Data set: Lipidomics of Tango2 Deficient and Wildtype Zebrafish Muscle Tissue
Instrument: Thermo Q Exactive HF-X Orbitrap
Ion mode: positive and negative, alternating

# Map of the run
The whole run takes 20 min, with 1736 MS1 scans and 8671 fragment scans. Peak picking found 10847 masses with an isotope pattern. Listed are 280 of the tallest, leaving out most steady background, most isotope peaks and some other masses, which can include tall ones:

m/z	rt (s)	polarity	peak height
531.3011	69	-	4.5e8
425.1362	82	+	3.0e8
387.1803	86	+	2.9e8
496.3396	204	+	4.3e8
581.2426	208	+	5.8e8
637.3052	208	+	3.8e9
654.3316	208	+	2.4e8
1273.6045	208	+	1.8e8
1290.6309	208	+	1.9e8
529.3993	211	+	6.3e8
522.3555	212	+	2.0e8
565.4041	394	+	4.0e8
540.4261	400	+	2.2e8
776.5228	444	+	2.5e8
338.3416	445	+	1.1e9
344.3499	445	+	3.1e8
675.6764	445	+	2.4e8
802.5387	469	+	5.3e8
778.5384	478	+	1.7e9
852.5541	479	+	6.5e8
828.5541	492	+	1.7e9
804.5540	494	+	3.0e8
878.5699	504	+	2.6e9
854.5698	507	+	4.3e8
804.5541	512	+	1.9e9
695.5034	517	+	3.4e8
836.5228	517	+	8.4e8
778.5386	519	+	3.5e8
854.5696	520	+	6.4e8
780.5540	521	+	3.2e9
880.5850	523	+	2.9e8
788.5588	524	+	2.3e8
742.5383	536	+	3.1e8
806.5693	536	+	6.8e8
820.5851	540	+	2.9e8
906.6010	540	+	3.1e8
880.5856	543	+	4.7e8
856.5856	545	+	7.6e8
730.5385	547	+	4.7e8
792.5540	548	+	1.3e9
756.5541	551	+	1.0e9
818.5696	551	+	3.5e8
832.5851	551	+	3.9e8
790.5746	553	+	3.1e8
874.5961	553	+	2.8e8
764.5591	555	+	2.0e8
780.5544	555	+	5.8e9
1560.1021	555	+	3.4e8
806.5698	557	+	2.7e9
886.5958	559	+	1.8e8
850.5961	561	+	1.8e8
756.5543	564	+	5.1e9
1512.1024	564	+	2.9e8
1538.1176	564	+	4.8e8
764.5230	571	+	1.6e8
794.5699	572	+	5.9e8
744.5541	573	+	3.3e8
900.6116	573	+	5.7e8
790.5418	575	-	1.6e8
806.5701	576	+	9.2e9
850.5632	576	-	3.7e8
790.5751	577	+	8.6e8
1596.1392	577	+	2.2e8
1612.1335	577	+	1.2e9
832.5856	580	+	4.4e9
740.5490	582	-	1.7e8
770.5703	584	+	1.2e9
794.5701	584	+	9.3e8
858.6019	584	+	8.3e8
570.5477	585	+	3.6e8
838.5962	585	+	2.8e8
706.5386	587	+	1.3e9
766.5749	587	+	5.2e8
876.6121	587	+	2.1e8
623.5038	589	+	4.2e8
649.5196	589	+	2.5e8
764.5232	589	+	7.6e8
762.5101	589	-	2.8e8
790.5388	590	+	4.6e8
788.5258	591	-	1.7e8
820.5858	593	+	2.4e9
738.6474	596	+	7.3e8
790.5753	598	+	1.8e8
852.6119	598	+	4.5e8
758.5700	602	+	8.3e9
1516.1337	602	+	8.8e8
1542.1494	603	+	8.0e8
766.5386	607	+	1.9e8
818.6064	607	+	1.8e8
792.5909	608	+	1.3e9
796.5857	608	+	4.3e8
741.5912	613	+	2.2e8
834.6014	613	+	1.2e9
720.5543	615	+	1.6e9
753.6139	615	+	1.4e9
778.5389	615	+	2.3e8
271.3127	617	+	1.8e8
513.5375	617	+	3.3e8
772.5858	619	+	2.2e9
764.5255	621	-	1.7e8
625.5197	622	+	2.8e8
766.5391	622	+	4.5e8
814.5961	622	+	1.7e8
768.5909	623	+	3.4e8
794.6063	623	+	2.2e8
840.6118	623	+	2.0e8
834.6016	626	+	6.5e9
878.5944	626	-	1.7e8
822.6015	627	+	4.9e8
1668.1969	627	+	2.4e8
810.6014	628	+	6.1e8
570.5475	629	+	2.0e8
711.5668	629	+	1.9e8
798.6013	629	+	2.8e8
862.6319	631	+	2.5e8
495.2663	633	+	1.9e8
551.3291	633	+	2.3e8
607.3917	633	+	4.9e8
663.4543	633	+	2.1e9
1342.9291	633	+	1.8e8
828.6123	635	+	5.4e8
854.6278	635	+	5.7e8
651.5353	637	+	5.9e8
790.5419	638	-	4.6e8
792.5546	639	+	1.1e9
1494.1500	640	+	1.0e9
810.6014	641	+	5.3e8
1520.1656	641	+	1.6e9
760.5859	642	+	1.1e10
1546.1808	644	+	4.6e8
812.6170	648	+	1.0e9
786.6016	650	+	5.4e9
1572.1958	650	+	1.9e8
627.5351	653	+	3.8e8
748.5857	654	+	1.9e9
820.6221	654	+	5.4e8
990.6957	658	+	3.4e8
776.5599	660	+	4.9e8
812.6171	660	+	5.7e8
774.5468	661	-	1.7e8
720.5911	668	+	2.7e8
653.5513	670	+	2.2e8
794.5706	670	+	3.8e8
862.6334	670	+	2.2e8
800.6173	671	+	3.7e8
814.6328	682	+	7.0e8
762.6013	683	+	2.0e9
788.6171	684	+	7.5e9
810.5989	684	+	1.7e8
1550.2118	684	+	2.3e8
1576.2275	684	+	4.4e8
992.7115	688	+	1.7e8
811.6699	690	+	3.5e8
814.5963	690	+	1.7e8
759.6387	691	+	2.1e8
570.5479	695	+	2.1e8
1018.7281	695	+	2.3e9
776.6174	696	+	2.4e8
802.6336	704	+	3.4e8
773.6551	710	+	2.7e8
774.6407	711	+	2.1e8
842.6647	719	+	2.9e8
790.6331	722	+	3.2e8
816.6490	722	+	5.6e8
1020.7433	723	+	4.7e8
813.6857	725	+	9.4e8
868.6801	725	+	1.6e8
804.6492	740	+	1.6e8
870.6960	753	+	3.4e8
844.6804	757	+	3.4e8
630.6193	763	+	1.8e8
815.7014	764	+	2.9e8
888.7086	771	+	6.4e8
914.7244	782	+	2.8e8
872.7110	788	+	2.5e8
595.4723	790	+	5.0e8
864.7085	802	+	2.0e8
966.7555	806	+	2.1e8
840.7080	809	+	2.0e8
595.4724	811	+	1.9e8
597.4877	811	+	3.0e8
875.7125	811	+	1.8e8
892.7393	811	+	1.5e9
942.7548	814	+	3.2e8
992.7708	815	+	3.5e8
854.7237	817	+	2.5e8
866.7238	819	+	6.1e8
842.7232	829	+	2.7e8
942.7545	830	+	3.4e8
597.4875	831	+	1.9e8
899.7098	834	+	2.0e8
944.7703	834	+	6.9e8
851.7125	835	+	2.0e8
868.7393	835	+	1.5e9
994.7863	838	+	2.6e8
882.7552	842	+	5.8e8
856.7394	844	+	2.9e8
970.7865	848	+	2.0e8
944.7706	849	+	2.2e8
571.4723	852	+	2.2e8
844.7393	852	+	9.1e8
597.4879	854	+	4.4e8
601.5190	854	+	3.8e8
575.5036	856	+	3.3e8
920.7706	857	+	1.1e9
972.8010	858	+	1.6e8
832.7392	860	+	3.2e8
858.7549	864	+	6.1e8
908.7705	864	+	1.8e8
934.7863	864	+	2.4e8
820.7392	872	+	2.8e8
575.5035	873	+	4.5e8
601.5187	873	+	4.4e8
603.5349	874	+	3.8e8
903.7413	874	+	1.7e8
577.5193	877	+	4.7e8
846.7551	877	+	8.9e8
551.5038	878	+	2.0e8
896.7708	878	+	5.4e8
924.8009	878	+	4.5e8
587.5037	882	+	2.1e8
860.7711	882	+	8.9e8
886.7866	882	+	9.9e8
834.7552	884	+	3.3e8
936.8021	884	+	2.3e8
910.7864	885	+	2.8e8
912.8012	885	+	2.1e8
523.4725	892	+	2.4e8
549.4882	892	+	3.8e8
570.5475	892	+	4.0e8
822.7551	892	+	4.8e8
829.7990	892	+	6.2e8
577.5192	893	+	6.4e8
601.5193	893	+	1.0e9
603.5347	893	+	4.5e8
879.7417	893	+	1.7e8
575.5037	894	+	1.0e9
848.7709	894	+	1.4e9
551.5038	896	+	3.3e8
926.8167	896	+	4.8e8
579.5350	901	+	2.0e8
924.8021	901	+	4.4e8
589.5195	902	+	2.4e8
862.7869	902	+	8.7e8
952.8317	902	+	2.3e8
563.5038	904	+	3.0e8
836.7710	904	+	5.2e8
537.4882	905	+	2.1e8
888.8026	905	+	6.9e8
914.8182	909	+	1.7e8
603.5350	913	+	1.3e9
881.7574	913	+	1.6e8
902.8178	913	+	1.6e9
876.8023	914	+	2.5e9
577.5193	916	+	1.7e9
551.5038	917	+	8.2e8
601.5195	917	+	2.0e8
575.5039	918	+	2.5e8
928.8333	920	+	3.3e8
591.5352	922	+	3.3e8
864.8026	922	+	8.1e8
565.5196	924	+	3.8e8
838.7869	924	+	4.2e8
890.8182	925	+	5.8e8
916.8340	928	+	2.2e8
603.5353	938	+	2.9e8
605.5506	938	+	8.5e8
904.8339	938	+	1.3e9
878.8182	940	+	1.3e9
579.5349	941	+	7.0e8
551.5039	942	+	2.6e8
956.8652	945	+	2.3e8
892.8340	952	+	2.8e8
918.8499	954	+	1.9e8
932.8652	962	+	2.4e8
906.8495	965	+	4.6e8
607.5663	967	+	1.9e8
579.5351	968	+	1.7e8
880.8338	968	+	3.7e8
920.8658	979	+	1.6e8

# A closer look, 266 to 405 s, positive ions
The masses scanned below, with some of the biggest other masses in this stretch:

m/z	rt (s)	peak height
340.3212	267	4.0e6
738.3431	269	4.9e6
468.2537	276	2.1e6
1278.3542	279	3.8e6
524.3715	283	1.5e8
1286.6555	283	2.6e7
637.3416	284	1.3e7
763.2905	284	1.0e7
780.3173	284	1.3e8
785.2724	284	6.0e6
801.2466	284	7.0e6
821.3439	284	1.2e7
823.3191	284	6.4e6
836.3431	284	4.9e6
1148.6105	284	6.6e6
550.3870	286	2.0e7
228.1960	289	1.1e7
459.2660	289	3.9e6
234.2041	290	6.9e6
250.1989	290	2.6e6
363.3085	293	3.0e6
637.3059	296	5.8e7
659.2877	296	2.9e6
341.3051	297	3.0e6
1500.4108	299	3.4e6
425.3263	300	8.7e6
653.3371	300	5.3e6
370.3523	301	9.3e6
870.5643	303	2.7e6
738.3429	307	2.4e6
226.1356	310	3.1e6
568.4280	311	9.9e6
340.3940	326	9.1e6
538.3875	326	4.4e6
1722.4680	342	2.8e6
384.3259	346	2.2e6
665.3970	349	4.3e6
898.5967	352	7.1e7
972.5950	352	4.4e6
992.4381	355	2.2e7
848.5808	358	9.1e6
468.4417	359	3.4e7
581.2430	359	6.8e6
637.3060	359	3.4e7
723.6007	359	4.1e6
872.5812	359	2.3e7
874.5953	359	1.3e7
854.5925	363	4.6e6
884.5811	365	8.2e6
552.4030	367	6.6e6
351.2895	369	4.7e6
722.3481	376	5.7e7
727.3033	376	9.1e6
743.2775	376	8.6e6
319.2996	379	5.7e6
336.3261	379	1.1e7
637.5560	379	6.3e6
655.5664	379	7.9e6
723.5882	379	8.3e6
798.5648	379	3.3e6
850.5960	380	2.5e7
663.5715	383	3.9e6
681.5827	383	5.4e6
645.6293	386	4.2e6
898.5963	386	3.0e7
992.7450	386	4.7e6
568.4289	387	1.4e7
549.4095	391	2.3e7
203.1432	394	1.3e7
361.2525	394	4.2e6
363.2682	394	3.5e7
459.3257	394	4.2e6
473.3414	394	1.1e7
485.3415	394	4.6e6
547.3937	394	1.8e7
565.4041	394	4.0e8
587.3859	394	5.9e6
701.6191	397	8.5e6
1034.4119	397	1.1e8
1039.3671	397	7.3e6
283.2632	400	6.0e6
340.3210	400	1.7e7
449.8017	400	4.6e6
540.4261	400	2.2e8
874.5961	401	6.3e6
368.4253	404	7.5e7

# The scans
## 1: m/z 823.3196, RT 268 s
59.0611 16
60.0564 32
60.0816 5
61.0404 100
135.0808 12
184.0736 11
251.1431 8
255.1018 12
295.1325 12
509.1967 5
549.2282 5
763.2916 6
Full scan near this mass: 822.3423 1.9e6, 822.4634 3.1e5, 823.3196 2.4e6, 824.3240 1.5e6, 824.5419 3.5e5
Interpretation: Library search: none. No formula scored well. Fragments with one fitting formula: 135.0808 C9H11O+, 59.0611 C2H7N2+.

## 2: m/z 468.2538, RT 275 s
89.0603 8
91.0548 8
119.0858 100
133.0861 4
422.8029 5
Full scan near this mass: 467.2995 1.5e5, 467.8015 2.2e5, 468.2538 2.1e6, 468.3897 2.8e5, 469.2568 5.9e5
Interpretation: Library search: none. Formula candidates: C31H34NO3+, score 0.84; C23H38N3O5S+, score 0.14. If right, neutral C31H33NO3, [M+H]+. If C31H34NO3+: fragment formulas: 119.0858 C9H11+, 91.0548 C7H7+.

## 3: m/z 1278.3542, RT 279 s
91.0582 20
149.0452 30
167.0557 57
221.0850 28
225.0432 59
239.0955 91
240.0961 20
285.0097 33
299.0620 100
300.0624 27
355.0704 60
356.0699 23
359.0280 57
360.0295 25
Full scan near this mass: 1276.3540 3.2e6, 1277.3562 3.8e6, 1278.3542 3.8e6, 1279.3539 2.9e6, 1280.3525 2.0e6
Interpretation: Reads as siloxane background ion. Estimated probability 0.95.

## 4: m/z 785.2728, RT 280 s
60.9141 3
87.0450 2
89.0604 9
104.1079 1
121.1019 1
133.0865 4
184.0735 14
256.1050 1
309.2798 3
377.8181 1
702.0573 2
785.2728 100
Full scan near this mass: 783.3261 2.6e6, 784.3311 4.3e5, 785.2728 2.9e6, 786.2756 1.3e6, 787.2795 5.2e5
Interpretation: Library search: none. No formula scored well. Fragments with one fitting formula: 133.0865 C6H13O3+, 121.1019 C9H13+, 104.1079 C5H14NO+, 89.0604 C4H9O2+, 87.0450 C4H7O2+. Often a marker: 133.0865 (polyethylene glycol unit), 89.0604 (polyethylene glycol unit); isomers are possible.

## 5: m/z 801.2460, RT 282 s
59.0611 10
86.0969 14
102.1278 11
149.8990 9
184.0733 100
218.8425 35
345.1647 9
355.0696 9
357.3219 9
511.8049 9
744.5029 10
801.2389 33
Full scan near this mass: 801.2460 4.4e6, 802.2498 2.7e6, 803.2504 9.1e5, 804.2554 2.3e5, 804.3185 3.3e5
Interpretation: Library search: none. No formula scored well. Fragments with one fitting formula: 102.1278 C6H16N+, 86.0969 C5H12N+, 59.0611 C2H7N2+.

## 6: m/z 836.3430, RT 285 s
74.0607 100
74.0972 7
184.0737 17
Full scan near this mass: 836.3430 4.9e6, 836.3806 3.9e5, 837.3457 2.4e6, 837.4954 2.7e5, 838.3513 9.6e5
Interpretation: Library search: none. No formula scored well. Fragments with one fitting formula: 74.0972 C4H12N+, 74.0607 C3H8NO+.

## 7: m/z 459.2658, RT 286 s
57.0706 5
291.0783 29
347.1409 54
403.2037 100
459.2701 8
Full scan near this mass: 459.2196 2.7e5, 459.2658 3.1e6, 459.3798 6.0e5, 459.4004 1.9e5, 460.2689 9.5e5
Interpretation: Ion formula probably C27H40O4P+. Estimated probability 0.54.
Peaks: 57.0706 = C4H9+; 291.0783 = C15H16O4P+ loss of C12H24; 347.1409 = C19H24O4P+ loss of C8H16; 403.2037 = C23H32O4P+ loss of C4H8; 459.2701 = C27H40O4P+ precursor

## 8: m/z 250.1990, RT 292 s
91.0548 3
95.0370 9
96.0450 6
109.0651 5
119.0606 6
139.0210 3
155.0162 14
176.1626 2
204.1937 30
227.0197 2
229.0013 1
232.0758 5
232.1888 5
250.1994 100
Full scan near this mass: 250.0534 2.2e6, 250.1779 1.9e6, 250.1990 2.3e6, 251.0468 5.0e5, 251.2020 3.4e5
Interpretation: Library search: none. No formula scored well. Losses from the precursor: CH2O2 to 204.1937. The spectrum may be mixed.

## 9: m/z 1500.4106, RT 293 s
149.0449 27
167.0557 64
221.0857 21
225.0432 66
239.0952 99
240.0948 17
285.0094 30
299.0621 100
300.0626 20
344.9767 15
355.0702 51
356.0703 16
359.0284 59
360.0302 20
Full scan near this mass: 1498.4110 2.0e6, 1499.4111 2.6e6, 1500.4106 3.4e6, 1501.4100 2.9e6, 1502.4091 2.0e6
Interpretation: Reads as siloxane background ion. Estimated probability 0.95.

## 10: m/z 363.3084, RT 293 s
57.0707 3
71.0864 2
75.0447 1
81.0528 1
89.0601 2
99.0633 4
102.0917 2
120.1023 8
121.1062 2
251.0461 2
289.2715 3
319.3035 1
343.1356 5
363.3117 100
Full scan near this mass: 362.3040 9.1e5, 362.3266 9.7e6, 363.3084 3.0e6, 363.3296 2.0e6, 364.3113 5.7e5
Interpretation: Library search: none. No formula scored well. Fragments with one fitting formula: 120.1023 C5H14NO2+, 102.0917 C5H12NO+, 89.0601 C4H9O2+, 75.0447 C3H7O2+, 71.0864 C5H11+, 57.0707 C4H9+. Often a marker: 89.0601 (polyethylene glycol unit); isomers are possible.

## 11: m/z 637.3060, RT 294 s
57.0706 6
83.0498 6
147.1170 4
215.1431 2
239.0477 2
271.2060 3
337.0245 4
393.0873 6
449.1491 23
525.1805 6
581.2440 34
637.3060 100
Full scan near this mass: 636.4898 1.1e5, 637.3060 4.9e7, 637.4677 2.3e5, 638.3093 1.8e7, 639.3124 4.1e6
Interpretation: C33H51O8P2+; most likely C33H50O8P2 as [M+H]+. No structure assigned. Estimated probability 0.74.
Peaks: 57.0706 = C4H9+; 83.0498 = C5H7O+; 147.1170 = C11H15+; 215.1431 = C15H19O+; 239.0477 = C11H12O4P+; 271.2060 = C19H27O+; 337.0245 = C11H15O8P2+; 393.0873 = C15H23O8P2+; 449.1491 = C19H31O8P2+ loss of C14H20; 525.1805 = C25H35O8P2+ loss of C8H16; 581.2440 = C29H43O8P2+ loss of C4H8; 637.3060 = C33H51O8P2+ precursor
Ranked candidates for C33H50O8P2 [M+H]+: 43% CC(C)(C)c1ccc(OP2(=O)OCC3(CO2)COP(=O)(Oc2ccc(C(C)(C)C)cc2C(C)(C)C)OC3)c(C(C)(C)C)c1; 57% not listed

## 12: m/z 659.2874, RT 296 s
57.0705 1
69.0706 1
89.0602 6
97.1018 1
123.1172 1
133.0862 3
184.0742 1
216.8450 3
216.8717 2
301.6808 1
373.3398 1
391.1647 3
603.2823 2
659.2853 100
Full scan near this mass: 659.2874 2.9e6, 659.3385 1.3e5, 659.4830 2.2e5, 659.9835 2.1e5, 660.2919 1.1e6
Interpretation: Comes out with scan 11, and the two masses fit one molecule, C33H50O8P2, as [M+H]+ there and [M+Na]+ here. Going by this scan only: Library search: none. No formula scored well. Fragments with one fitting formula: 123.1172 C9H15+, 97.1018 C7H13+, 89.0602 C4H9O2+, 69.0706 C5H9+, 57.0705 C4H9+. Often a marker: 89.0602 (polyethylene glycol unit); isomers are possible.

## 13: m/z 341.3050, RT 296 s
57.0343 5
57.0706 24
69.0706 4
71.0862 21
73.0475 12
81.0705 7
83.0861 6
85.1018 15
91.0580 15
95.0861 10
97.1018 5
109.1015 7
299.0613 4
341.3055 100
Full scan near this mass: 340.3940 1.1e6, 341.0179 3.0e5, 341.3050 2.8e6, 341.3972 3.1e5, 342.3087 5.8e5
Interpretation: Probably MG 18:0, C21H42O4, as [M+H-H2O]+. Estimated probability 0.84.
Peaks: 57.0343 = C3H5O+; 57.0706 = C4H9+; 69.0706 = C5H9+; 71.0862 = C5H11+; 81.0705 = C6H9+; 83.0861 = C6H11+; 85.1018 = C6H13+; 95.0861 = C7H11+; 97.1018 = C7H13+; 109.1015 = C8H13+; 341.3055 = C21H41O3+ precursor

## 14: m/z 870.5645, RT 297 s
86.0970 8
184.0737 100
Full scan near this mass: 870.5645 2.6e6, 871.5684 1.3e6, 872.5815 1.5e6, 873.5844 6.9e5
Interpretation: Tentatively the lipid PC 42:10;O (C50H80NO9P, [M+H]+). Estimated probability 0.60.
Peaks: 86.0970 = C5H12N+; 184.0737 = C5H15NO4P+

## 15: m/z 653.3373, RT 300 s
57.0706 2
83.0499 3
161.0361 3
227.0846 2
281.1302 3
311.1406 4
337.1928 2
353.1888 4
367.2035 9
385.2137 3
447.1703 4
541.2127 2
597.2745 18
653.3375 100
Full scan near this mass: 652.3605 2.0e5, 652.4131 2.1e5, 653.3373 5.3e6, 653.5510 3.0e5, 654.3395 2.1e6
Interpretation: Ion formula probably C34H55O8P2+. Estimated probability 0.54.
Peaks: 57.0706 = C4H9+; 83.0499 = C5H7O+; 161.0361 = C6H10O3P+; 227.0846 = C11H16O3P+; 281.1302 = C15H22O3P+; 311.1406 = C16H24O4P+; 337.1928 = C19H30O3P+; 353.1888 = C19H30O4P+; 367.2035 = C20H32O4P+; 385.2137 = C20H34O5P+; 447.1703 = C20H33O7P2+; 541.2127 = C26H39O8P2+ loss of C8H16; 597.2745 = C30H47O8P2+ loss of C4H8; 653.3375 = C34H55O8P2+ precursor

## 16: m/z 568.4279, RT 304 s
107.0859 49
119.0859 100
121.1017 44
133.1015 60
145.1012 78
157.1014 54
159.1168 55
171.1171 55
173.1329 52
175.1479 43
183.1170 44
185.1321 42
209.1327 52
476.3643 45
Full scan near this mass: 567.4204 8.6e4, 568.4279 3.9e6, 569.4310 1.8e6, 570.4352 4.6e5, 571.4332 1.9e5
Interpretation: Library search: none. No formula scored well. Fragments with one fitting formula: 173.1329 C13H17+, 171.1171 C13H15+, 159.1168 C12H15+, 157.1014 C12H13+, 145.1012 C11H13+, 133.1015 C10H13+, 121.1017 C9H13+, 119.0859 C9H11+, 107.0859 C8H11+.

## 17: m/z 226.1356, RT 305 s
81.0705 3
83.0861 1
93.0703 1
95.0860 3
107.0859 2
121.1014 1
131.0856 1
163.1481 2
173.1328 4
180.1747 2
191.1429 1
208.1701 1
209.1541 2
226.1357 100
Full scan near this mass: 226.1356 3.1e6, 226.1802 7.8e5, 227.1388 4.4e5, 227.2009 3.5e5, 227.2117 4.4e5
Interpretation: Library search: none. Formula candidates: C13H21ClN+, score 0.31. Fragments with one fitting formula: 173.1328 C13H17+, 163.1481 C12H19+, 131.0856 C10H11+, 121.1014 C9H13+, 107.0859 C8H11+, 95.0860 C7H11+, 93.0703 C7H9+, 83.0861 C6H11+, 81.0705 C6H9+.

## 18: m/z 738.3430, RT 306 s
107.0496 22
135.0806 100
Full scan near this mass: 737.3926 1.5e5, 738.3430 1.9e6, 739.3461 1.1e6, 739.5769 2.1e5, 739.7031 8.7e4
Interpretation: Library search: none. Formula candidates: C47H48NO7+, score 0.45. Fragments with one fitting formula: 107.0496 C7H7O+.

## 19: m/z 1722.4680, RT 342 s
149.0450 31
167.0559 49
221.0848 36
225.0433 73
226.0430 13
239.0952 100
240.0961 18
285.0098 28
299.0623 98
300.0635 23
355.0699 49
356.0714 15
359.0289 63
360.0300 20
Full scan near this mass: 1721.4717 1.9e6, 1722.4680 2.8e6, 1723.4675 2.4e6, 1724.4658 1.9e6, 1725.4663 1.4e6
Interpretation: Reads as siloxane background ion. Estimated probability 0.95.

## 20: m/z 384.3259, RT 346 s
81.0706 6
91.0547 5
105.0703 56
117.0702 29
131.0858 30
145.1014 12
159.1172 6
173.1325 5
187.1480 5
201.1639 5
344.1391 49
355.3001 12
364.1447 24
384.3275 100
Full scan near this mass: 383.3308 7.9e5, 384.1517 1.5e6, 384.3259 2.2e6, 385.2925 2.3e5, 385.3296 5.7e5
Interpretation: Ion formula probably C26H42NO+. Estimated probability 0.76.
Peaks: 81.0706 = C6H9+; 91.0547 = C7H7+; 105.0703 = C8H9+; 117.0702 = C9H9+; 131.0858 = C10H11+; 145.1014 = C11H13+; 159.1172 = C12H15+; 173.1325 = C13H17+; 187.1480 = C14H19+ loss of C12H23NO; 201.1639 = C15H21+ loss of C11H21NO; 355.3001 = C25H39O+ loss of CH3N; 384.3275 = C26H42NO+ precursor

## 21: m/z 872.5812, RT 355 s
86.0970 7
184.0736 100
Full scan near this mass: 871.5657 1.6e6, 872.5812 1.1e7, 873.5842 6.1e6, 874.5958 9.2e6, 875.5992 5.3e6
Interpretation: Probably PC 42:9;O, C50H82NO9P, as [M+H]+. Estimated probability 0.88.
Peaks: 86.0970 = C5H12N+; 184.0736 = C5H15NO4P+

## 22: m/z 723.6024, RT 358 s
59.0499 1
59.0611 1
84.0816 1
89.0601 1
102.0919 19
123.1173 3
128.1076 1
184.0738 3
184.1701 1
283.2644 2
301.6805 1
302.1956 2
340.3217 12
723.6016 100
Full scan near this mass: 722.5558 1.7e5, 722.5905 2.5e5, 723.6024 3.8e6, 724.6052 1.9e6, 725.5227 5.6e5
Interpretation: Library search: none. No formula scored well. Fragments with one fitting formula: 128.1076 C7H14NO+, 123.1173 C9H15+, 102.0919 C5H12NO+, 89.0601 C4H9O2+, 84.0816 C5H10N+.

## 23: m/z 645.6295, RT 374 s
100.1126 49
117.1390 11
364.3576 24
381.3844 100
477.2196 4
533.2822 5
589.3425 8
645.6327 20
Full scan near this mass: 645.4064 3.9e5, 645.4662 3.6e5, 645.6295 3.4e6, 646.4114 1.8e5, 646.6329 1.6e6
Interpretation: C42H81N2O2+; most likely C42H80N2O2 as [M+H]+. No structure assigned. Estimated probability 0.97.
Peaks: 100.1126 = C6H14N+; 117.1390 = C6H17N2+; 364.3576 = C24H46NO+; 381.3844 = C24H49N2O+; 645.6327 = C42H81N2O2+ precursor
Ranked candidates for C42H80N2O2 [M+H]+: 58% N-[6-[[(Z)-octadec-9-enoyl]amino]hexyl]octadec-9-enamide, CCCCCCCCC=CCCCCCCCC(=O)NCCCCCCNC(=O)CCCCCCCC=CCCCCCCCC; 42% not listed

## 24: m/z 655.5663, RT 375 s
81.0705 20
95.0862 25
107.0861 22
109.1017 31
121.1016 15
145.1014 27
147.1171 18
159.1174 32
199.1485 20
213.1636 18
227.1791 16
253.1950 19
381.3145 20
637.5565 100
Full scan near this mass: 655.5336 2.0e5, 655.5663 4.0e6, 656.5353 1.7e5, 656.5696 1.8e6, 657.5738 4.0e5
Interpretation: The ion is C43H75O4+. Estimated probability 0.92.
Peaks: 81.0705 = C6H9+; 95.0862 = C7H11+; 107.0861 = C8H11+; 109.1017 = C8H13+; 121.1016 = C9H13+; 145.1014 = C11H13+; 147.1171 = C11H15+; 159.1174 = C12H15+; 199.1485 = C15H19+; 213.1636 = C16H21+; 253.1950 = C19H25+; 637.5565 = C43H73O3+ loss of H2O

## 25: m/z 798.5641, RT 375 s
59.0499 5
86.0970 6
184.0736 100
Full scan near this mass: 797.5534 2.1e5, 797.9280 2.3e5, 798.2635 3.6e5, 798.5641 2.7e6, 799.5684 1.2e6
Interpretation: Lipid PC 36:4;O (C44H80NO9P, [M+H]+); chains and positions are not fixed. Estimated probability 0.98.
Peaks: 59.0499 = C3H7O+; 86.0970 = C5H12N+; 184.0736 = C5H15NO4P+

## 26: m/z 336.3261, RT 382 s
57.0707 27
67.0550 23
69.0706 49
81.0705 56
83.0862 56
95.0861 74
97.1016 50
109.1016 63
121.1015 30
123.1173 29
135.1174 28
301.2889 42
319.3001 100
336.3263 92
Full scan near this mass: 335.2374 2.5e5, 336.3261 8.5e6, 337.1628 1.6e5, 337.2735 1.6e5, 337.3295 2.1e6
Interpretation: C22H42NO+; most likely C22H41NO as [M+H]+. No structure assigned. Estimated probability 0.93.
Peaks: 57.0707 = C4H9+; 67.0550 = C5H7+; 69.0706 = C5H9+; 81.0705 = C6H9+; 83.0862 = C6H11+; 95.0861 = C7H11+; 97.1016 = C7H13+; 109.1016 = C8H13+; 121.1015 = C9H13+; 123.1173 = C9H15+; 135.1174 = C10H15+; 301.2889 = C22H37+ loss of H2O + NH3; 319.3001 = C22H39O+ loss of NH3; 336.3263 = C22H42NO+ precursor

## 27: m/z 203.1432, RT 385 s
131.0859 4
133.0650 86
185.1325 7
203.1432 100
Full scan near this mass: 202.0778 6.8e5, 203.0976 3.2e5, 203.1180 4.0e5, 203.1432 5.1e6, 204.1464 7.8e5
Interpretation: The ion is C14H19O+. Estimated probability 0.99.
Peaks: 131.0859 = C10H11+ loss of C4H8O; 133.0650 = C9H9O+ loss of C5H10; 185.1325 = C14H17+ loss of H2O; 203.1432 = C14H19O+ precursor

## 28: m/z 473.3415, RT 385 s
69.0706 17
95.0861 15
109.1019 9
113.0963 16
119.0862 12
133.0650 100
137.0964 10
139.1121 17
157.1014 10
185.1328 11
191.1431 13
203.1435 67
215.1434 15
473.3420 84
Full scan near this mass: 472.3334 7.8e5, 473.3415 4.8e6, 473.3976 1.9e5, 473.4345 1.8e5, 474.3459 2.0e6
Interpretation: Ion formula probably C33H45O2+. Estimated probability 0.59.
Peaks: 69.0706 = C5H9+; 95.0861 = C7H11+; 109.1019 = C8H13+; 113.0963 = C7H13O+; 119.0862 = C9H11+; 133.0650 = C9H9O+; 137.0964 = C9H13O+; 139.1121 = C9H15O+; 157.1014 = C12H13+; 185.1328 = C14H17+; 191.1431 = C13H19O+; 203.1435 = C14H19O+; 215.1434 = C15H19O+; 473.3420 = C33H45O2+ precursor

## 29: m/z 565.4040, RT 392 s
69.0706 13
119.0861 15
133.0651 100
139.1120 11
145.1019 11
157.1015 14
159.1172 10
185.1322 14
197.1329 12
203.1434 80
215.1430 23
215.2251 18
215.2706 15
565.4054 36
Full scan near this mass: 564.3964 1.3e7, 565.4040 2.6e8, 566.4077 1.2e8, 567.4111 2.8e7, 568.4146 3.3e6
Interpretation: Level 3: C40H52O2 | [M+H]+ | Canthaxanthin (Euglenanone) or isomer | C1(C)=C(C=CC(C)=CC=CC(C)=CC=CC=C(C)C=CC=C(C)C=CC2=C(C)C(=O)CCC2(C)C)C(C)(C)CCC1=O.
Peaks: 69.0706 = C5H9+; 119.0861 = C9H11+; 133.0651 = C9H9O+; 139.1120 = C9H15O+; 145.1019 = C11H13+; 157.1015 = C12H13+; 159.1172 = C12H15+; 185.1322 = C14H17+; 197.1329 = C15H17+; 203.1434 = C14H19O+; 215.1430 = C15H19O+; 565.4054 = C40H53O2+ precursor

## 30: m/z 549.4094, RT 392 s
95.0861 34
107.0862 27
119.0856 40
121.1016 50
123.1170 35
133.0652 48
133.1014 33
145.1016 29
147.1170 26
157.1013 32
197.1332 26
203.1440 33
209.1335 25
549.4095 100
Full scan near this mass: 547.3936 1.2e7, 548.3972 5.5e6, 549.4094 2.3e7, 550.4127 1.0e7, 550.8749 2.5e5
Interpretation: C40H53O+; most likely C40H52O as [M+H]+. No structure assigned. Estimated probability 0.74. Likely class: Prenol lipids.
Peaks: 95.0861 = C7H11+; 107.0862 = C8H11+; 119.0856 = C9H11+; 121.1016 = C9H13+; 123.1170 = C9H15+; 133.0652 = C9H9O+; 133.1014 = C10H13+; 145.1016 = C11H13+; 147.1170 = C11H15+; 157.1013 = C12H13+; 197.1332 = C15H17+; 203.1440 = C14H19O+; 209.1335 = C16H17+; 549.4095 = C40H53O+ precursor

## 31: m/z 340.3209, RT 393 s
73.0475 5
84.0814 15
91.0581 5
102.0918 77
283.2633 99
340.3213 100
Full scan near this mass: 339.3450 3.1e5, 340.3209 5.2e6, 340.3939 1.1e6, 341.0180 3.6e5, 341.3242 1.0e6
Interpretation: The ion is C21H42NO2+. Possibly formed in the source. Estimated probability 0.97.
Peaks: 84.0814 = C5H10N+; 102.0918 = C5H12NO+; 283.2633 = C18H35O2+ loss of C3H7N; 340.3213 = C21H42NO2+ precursor

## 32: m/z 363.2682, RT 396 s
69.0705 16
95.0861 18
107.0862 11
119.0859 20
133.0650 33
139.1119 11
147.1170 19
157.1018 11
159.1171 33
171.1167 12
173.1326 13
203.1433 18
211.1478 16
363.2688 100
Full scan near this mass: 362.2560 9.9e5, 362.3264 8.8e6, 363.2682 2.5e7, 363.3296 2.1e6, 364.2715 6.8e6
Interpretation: Ion formula probably C26H35O+. Estimated probability 0.80.
Peaks: 69.0705 = C5H9+; 95.0861 = C7H11+; 107.0862 = C8H11+; 119.0859 = C9H11+; 133.0650 = C9H9O+; 139.1119 = C9H15O+; 147.1170 = C11H15+; 157.1018 = C12H13+; 159.1171 = C12H15+; 171.1167 = C13H15+ loss of C13H20O; 173.1326 = C13H17+ loss of C13H18O; 203.1433 = C14H19O+ loss of C12H16; 363.2688 = C26H35O+ precursor

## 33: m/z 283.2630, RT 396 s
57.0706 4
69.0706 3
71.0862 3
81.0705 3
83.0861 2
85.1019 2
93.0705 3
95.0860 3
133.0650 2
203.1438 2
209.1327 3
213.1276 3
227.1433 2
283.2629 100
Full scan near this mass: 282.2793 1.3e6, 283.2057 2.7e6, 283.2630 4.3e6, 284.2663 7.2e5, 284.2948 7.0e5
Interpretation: Appears at about the same time as scan 31, whose fragments include this mass, so it may be a piece broken off in the ion source. From this scan alone: The ion is C18H35O2+. Estimated probability 1.00.
Peaks: 57.0706 = C4H9+; 69.0706 = C5H9+; 71.0862 = C5H11+; 81.0705 = C6H9+; 83.0861 = C6H11+; 85.1019 = C6H13+ loss of C12H22O2; 93.0705 = C7H9+; 95.0860 = C7H11+ loss of C11H24O2; 283.2629 = C18H35O2+ precursor

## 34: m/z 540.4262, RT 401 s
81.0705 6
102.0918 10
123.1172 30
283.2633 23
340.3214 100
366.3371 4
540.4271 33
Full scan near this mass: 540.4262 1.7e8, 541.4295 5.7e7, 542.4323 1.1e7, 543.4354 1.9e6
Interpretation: The ion is C31H58NO6+. Estimated probability 0.99.
Peaks: 81.0705 = C6H9+; 102.0918 = C5H12NO+; 123.1172 = C9H15+; 283.2633 = C18H35O2+; 340.3214 = C21H42NO2+; 366.3371 = C23H44NO2+ loss of C8H14O4; 540.4271 = C31H58NO6+ precursor

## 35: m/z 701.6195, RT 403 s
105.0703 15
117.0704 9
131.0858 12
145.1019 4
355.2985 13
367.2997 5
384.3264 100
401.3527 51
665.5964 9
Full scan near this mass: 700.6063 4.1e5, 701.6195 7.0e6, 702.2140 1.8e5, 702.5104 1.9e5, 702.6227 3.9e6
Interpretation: Ion formula probably C44H81N2O4+. Estimated probability 0.67. Likely class: Fatty Acyls.
Peaks: 105.0703 = C8H9+; 117.0704 = C9H9+; 131.0858 = C10H11+; 145.1019 = C11H13+; 355.2985 = C20H39N2O3+; 367.2997 = C26H39O+; 384.3264 = C26H42NO+; 401.3527 = C26H45N2O+
Ranked candidates for C44H80N2O4 [M+H]+: 43% CCCCCCC(O)CCCCCCCCCCC(=O)NCc1cccc(CNC(=O)CCCCCCCCCCC(O)CCCCCC)c1; 57% not listed

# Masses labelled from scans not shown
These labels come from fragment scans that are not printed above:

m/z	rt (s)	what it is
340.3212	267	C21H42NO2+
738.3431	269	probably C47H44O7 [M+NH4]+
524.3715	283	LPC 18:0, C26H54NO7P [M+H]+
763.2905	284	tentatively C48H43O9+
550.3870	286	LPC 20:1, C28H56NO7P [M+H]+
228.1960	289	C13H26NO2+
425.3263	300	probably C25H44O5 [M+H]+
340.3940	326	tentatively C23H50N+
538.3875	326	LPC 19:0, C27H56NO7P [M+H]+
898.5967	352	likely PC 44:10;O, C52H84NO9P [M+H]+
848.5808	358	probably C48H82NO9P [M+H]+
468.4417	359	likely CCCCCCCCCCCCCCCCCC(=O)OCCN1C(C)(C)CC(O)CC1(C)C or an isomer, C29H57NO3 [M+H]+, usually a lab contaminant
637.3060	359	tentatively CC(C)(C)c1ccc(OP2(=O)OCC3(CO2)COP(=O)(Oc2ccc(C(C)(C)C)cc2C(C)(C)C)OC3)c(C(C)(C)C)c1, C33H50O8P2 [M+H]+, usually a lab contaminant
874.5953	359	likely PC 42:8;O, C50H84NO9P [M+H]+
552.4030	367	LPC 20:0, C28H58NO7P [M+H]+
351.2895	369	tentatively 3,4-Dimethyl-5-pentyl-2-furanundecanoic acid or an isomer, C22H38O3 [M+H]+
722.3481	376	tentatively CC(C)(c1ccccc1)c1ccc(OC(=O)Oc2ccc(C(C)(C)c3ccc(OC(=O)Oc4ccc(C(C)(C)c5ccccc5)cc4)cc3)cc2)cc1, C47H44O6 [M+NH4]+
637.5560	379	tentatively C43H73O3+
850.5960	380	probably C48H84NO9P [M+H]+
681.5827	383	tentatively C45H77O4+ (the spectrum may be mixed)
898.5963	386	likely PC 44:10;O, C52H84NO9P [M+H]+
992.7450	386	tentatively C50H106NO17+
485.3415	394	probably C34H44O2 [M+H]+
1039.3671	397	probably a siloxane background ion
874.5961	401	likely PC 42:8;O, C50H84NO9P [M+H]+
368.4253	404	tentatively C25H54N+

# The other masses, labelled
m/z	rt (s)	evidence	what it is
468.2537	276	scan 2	unknown
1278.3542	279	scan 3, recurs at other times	probably a siloxane background ion (perhaps background, or a peak's tail)
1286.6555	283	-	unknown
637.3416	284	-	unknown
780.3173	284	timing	probably [M+NH4]+ of the molecule that gives 763.2905 (tentatively C48H42O9)
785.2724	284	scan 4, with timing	probably [M+Na]+ of the molecule that gives 763.2905 (tentatively C48H42O9)
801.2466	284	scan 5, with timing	probably [M+K]+ of the molecule that gives 763.2905 (tentatively C48H42O9)
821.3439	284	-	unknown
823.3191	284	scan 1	unknown
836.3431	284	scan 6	unknown
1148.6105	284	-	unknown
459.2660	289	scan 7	tentatively C27H40O4P+
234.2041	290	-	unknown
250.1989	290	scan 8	unknown
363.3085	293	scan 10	unknown
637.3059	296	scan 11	probably C33H50O8P2 [M+H]+
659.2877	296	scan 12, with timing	probably [M+Na]+ of the molecule that gives 637.3059 (C33H50O8P2)
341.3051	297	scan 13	likely MG 18:0, C21H42O4 [M+H-H2O]+
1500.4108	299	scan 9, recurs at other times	probably a siloxane background ion (perhaps background, or a peak's tail)
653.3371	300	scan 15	tentatively C34H55O8P2+
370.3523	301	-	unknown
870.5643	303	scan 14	tentatively PC 42:10;O, C50H80NO9P [M+H]+
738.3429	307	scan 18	unknown
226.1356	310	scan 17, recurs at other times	unknown (perhaps background, or a peak's tail)
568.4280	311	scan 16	unknown
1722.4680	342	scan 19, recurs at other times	probably a siloxane background ion (perhaps background, or a peak's tail)
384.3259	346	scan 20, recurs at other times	tentatively C26H42NO+ (perhaps background, or a peak's tail)
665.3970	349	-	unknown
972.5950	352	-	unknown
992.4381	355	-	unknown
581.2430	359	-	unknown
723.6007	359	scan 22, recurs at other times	unknown (perhaps background, or a peak's tail)
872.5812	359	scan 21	likely PC 42:9;O, C50H82NO9P [M+H]+
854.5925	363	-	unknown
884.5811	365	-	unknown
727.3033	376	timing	probably [M+Na]+ of the molecule that gives 722.3481 (C47H44O6)
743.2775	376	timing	probably [M+K]+ of the molecule that gives 722.3481 (C47H44O6)
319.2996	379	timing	probably [M+H-NH3]+ of the molecule that gives 336.3261 (C22H41NO)
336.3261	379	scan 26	probably C22H41NO [M+H]+
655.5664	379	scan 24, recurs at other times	C43H75O4+ (perhaps background, or a peak's tail)
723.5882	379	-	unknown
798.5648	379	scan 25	PC 36:4;O, C44H80NO9P [M+H]+
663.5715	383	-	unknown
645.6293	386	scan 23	probably C42H80N2O2 [M+H]+
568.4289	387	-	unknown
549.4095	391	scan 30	probably C40H52O [M+H]+
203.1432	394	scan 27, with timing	C14H19O+, probably an in-source fragment of the molecule that gives 565.4041 (tentatively Canthaxanthin (Euglenanone) or an isomer)
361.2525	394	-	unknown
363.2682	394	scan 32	tentatively C26H35O+
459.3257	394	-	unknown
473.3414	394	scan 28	tentatively C33H45O2+
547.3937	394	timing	probably [M+H-H2O]+ of the molecule that gives 565.4041 (tentatively Canthaxanthin (Euglenanone) or an isomer)
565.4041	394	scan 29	tentatively Canthaxanthin (Euglenanone) or an isomer, C40H52O2 [M+H]+
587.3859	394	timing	probably [M+Na]+ of the molecule that gives 565.4041 (tentatively Canthaxanthin (Euglenanone) or an isomer)
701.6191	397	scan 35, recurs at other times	tentatively C44H81N2O4+ (perhaps background, or a peak's tail)
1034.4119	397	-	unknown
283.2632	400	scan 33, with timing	C18H35O2+, probably an in-source fragment of the molecule that gives 540.4261 (C31H58NO6+)
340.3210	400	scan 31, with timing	C21H42NO2+, probably an in-source fragment of the molecule that gives 540.4261 (C31H58NO6+)
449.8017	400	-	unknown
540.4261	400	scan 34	C31H58NO6+

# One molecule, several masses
- At 284 s, 4 masses probably come from one molecule, C48H42O9: 763.2905 [M+H]+, 785.2724 [M+Na]+, 780.3173 [M+NH4]+ and 801.2466 [M+K]+.
- At 296 s, 2 masses probably come from one molecule, C33H50O8P2: 637.3059 [M+H]+ and 659.2877 [M+Na]+.
- At 376 s, 3 masses probably come from one molecule, tentatively CC(C)(c1ccccc1)c1ccc(OC(=O)Oc2ccc(C(C)(C)c3ccc(OC(=O)Oc4ccc(C(C)(C)c5ccccc5)cc4)cc3)cc2)cc1 (C47H44O6): 722.3481 [M+NH4]+, 727.3033 [M+Na]+ and 743.2775 [M+K]+.
- At 379 s, 2 masses probably come from one molecule, C22H41NO: 336.3261 [M+H]+ and 319.2996 [M+H-NH3]+.
- At 394 s, 4 masses probably come from one molecule, tentatively Canthaxanthin (Euglenanone) or an isomer (C40H52O2): 565.4041 [M+H]+, 587.3859 [M+Na]+, 547.3937 [M+H-H2O]+ and 203.1432 fragment.